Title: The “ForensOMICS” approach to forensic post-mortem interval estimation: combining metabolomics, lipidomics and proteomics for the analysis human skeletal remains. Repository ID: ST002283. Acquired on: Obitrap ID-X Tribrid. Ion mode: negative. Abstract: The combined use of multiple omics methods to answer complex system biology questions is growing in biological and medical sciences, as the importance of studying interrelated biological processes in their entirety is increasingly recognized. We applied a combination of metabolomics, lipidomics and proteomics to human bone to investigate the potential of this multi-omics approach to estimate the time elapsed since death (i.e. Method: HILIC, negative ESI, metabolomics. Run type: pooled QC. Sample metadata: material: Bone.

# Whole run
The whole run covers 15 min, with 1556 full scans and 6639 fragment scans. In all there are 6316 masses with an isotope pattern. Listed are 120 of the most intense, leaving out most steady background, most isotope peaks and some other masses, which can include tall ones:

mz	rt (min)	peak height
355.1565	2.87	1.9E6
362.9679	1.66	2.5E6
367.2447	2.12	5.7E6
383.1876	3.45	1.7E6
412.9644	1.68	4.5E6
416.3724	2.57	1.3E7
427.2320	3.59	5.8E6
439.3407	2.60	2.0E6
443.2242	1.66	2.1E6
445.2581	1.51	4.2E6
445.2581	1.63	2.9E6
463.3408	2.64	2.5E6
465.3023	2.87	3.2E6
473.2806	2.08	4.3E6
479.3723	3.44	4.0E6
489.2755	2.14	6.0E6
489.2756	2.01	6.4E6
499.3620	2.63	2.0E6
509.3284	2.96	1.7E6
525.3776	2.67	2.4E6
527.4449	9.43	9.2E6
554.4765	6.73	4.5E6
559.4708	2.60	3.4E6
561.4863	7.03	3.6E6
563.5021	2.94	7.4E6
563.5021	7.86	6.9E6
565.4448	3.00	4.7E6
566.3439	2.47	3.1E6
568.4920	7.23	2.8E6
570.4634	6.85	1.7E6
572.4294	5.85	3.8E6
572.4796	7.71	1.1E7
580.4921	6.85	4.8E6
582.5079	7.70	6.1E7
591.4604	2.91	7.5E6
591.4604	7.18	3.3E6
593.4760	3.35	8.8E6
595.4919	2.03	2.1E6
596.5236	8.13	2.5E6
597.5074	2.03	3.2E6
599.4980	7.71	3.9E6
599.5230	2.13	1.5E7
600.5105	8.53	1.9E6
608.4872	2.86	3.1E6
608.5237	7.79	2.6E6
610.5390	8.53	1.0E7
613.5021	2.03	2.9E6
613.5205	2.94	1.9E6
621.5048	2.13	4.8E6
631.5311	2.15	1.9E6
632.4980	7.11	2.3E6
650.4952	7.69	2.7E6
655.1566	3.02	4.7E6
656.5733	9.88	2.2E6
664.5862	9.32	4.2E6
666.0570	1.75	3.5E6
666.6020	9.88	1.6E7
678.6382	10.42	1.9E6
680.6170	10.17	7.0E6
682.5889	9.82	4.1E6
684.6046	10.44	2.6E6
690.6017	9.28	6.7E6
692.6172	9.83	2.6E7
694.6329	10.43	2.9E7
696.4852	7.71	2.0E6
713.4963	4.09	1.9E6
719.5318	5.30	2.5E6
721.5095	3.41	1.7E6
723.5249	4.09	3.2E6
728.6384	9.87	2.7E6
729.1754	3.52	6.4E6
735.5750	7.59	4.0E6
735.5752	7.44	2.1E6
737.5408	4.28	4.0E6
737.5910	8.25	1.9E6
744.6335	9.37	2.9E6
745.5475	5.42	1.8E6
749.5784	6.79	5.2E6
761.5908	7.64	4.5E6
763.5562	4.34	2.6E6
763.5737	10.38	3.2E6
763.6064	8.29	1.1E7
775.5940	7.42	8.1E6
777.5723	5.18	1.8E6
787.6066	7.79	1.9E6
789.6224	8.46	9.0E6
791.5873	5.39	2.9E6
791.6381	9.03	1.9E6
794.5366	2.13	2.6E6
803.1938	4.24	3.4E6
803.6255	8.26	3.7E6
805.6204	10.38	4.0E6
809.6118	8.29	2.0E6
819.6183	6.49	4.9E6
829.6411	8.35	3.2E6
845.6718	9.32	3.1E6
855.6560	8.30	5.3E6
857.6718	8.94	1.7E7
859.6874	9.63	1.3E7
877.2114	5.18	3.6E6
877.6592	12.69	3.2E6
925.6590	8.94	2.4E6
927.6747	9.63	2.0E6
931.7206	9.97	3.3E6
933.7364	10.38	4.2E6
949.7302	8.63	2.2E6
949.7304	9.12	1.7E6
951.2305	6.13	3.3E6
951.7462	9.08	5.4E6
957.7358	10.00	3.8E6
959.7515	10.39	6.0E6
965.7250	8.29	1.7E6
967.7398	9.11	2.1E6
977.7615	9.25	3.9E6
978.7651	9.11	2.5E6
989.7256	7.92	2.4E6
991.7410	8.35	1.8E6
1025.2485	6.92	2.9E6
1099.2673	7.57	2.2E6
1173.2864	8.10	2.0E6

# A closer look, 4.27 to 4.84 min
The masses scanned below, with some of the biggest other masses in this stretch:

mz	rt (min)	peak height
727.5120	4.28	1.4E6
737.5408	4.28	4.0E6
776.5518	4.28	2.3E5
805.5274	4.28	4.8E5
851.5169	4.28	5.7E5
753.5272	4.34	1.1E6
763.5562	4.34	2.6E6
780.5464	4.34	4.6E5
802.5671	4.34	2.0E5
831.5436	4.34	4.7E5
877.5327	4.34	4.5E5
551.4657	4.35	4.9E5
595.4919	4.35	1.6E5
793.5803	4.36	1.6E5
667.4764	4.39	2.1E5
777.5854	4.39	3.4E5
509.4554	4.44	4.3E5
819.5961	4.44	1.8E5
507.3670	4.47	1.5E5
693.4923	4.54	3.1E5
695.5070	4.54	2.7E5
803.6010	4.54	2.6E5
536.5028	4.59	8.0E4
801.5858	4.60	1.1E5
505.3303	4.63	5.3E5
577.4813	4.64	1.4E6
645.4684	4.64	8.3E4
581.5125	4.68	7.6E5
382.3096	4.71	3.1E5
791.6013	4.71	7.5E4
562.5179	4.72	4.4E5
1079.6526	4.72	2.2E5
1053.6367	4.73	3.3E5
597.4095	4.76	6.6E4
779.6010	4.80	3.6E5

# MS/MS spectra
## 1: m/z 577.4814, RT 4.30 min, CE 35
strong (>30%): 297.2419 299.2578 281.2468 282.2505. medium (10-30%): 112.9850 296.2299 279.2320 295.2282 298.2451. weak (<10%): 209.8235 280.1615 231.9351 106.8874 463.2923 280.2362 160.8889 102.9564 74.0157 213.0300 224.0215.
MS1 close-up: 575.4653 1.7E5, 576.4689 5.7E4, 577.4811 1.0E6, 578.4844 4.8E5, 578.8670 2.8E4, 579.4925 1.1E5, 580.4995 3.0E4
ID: Likely formula C36H66O5 ([M-H]-, ion C36H65O5-). A better scan would help confirm this.

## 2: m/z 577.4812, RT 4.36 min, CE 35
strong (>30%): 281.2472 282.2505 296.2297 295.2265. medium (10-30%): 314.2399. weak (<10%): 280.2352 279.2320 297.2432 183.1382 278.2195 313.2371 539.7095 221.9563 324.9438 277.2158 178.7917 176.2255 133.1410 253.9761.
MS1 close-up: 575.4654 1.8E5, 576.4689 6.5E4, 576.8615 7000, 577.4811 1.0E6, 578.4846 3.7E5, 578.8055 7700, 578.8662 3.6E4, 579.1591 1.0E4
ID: Assigned product ions: 313.2371 C18H33O4-, 297.2432 C18H33O3-, 295.2265 C18H31O3-, 281.2472 C18H33O2-, 279.2320 C18H31O2-, 183.1382 C11H19O2-. The ion is C36H65O5-. Much of the strong signal is not assigned to this ion.

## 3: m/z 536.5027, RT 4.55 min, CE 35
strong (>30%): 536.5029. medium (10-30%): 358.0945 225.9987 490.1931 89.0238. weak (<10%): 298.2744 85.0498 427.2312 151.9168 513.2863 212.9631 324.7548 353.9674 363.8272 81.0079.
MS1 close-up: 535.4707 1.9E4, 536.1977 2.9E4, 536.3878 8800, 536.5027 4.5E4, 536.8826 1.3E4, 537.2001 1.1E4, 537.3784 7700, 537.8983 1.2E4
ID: Ion formula probably C34H66NO3-. A better scan would help confirm this. The spectrum may be mixed.

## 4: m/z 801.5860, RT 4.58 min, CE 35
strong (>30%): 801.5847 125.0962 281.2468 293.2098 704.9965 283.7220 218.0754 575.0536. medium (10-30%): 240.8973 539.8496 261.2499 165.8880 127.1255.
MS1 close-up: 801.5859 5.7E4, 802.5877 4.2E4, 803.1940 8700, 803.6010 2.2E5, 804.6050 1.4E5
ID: Ion formula probably C48H81O9-. This ion alone may not settle the call.

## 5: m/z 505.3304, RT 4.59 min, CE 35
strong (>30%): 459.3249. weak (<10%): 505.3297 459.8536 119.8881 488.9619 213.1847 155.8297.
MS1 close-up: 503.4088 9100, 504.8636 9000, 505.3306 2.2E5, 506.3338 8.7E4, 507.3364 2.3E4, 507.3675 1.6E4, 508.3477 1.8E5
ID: Ion formula probably C33H45O4-.

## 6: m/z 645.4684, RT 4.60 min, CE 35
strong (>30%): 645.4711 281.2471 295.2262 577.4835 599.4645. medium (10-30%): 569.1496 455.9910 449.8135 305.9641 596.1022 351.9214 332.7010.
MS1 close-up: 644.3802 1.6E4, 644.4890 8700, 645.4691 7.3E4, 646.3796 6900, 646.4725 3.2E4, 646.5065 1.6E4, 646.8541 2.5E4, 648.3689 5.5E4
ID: This mass peaks at the same time as that of scan 1, and the two masses fit one molecule, C36H66O5, as [M-H]- there and [M-H+HCOONa]- here. That would make the ion C37H66NaO7-.

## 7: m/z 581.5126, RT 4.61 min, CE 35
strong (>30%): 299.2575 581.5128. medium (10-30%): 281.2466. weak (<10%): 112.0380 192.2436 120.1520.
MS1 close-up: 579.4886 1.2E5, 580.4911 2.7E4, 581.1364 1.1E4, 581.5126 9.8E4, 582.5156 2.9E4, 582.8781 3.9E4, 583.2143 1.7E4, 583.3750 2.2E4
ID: Likely formula C36H70O5 ([M-H]-, ion C36H69O5-).
Possible structures for C36H70O5 [M-H]- (probability):
  12-(12-hydroxyoctadecanoyloxy)octadecanoic acid, CCCCCCC(O)CCCCCCCCCCC(=O)OC(CCCCCC)CCCCCCCCCCC(=O)O, p=26%
  12-(7-hydroxyoctadecanoyloxy)octadecanoic acid, CCCCCCCCCCCC(O)CCCCCC(=O)OC(CCCCCC)CCCCCCCCCCC(=O)O, p=26%
  2-(12-hydroxyoctadecanoyloxy)octadecanoic acid, CCCCCCCCCCCCCCCCC(OC(=O)CCCCCCCCCCC(O)CCCCCC)C(=O)O, p=10%
  4-(12-hydroxyoctadecanoyloxy)octadecanoic acid, CCCCCCCCCCCCCCC(CCC(=O)O)OC(=O)CCCCCCCCCCC(O)CCCCCC, p=10%
  17-(17-carboxyheptadecan-2-yloxy)octadecanoic acid, CC(CCCCCCCCCCCCCCCC(=O)O)OC(C)CCCCCCCCCCCCCCCC(=O)O, p=5%
  other, p=23%

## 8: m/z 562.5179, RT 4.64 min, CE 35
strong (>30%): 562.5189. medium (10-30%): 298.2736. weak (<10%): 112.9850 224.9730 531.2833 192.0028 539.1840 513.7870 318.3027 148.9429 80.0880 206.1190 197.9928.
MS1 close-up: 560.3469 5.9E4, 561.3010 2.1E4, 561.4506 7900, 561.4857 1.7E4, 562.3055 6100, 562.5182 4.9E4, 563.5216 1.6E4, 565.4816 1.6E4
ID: Ion formula probably C36H68NO3-. A better scan would help confirm this.

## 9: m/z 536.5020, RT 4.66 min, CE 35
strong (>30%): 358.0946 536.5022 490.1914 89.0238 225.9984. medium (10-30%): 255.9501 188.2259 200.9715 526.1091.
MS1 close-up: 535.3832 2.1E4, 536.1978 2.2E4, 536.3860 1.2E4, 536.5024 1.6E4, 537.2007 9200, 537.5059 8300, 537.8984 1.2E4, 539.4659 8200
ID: Ion formula probably C34H66NO3-. A better scan would help confirm this. Much of the strong signal is not assigned to this ion. The spectrum may be mixed.

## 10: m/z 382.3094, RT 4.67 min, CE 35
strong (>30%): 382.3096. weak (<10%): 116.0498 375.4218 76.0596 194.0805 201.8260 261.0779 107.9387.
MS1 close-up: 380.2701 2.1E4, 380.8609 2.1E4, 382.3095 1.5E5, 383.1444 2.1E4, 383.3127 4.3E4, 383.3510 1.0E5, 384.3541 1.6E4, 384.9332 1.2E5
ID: Ion formula probably C26H40NO-. A better scan would help confirm this.

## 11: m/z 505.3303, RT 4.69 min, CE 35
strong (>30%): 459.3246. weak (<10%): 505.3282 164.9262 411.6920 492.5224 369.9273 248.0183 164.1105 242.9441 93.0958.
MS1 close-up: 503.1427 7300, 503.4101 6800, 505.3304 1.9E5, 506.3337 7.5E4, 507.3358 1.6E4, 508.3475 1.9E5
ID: Ion formula probably C33H45O4-.

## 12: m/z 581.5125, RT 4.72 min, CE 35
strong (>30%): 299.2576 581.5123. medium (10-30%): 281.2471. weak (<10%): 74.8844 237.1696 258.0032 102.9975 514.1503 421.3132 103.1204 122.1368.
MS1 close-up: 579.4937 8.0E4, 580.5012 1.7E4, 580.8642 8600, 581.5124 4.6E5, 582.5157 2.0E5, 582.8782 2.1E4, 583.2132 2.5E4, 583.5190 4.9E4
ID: Fragments: 299.2576 C18H35O3-, 281.2471 C18H33O2-. Ion formula probably C36H69O5-. Class: Fatty Acyls.

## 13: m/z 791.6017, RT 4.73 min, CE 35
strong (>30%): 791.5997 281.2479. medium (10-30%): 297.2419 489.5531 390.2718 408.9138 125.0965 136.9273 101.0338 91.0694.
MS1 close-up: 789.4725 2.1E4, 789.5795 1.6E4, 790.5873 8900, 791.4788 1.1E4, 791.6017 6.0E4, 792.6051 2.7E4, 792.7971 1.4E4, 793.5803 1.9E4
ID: Ion formula probably C47H83O9-. A better scan would help confirm this.

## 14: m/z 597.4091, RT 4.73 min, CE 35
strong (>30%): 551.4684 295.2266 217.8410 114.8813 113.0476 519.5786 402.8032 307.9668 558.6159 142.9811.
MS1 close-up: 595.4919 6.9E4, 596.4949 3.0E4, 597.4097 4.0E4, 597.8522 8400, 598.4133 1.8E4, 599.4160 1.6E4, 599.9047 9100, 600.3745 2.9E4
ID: Ion formula probably C35H58NaO6-. This ion alone may not settle the call. Much of the strong signal is not assigned to this ion.

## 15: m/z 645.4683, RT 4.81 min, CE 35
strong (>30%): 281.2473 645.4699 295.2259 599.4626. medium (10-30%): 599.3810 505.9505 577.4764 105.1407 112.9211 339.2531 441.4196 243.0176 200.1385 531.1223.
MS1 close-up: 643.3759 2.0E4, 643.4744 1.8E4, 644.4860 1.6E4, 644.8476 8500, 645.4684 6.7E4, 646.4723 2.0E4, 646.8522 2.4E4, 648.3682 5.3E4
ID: This mass peaks at the same time as that of scan 1, and together they fit one molecule, C36H66O5, as [M-H]- there and [M-H+HCOONa]- here. That would make the ion C37H66NaO7-.

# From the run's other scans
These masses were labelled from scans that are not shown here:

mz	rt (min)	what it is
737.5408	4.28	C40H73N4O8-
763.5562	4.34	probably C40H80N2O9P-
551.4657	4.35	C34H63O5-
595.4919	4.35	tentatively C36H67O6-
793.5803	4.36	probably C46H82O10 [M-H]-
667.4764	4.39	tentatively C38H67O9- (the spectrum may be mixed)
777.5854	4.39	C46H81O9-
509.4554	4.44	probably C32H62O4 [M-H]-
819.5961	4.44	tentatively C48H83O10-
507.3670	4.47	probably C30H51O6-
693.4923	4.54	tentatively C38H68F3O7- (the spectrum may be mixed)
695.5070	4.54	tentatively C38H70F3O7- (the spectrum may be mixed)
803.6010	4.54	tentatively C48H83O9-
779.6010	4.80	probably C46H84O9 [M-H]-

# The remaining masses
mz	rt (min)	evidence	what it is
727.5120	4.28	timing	probably [M+Cl]- of the molecule that gives 737.5408 (C39H72N4O6)
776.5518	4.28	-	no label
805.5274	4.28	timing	probably [M+HCOO+HCOONa]- of the molecule that gives 737.5408 (C39H72N4O6)
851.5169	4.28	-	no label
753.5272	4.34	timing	probably [M+Cl]- of the molecule that gives 763.5562 (C39H79N2O7P)
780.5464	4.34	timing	probably [M+NO3]- of the molecule that gives 763.5562 (C39H79N2O7P)
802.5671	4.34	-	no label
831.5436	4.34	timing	probably [M+HCOO+HCOONa]- of the molecule that gives 763.5562 (C39H79N2O7P)
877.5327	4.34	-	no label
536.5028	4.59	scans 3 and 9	tentatively C34H66NO3- (the spectrum may be mixed)
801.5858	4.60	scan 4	tentatively C48H81O9-
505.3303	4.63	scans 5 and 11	tentatively C33H45O4-
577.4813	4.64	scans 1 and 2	probably C36H66O5 [M-H]-
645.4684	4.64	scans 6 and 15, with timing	probably [M-H+HCOONa]- of the molecule that gives 577.4813 (C36H66O5)
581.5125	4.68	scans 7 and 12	probably C36H70O5 [M-H]-
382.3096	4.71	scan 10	tentatively C26H40NO-
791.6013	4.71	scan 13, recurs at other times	tentatively C47H83O9- (perhaps background, or a peak's tail)
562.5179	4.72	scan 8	tentatively C36H68NO3-
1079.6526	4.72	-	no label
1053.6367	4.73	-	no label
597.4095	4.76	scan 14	tentatively C35H58NaO6- (the spectrum may be mixed)

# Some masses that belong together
- At 4.28 min, 3 masses probably come from one molecule, C39H72N4O6: 737.5408 [M+HCOO]-, 727.5120 [M+Cl]- and 805.5274 [M+HCOO+HCOONa]-.
- At 4.34 min, 4 masses probably come from one molecule, C39H79N2O7P: 763.5562 [M+HCOO]-, 753.5272 [M+Cl]-, 780.5464 [M+NO3]- and 831.5436 [M+HCOO+HCOONa]-.
- At 4.64 min, 2 masses probably come from one molecule, C36H66O5: 577.4813 [M-H]- and 645.4684 [M-H+HCOONa]-.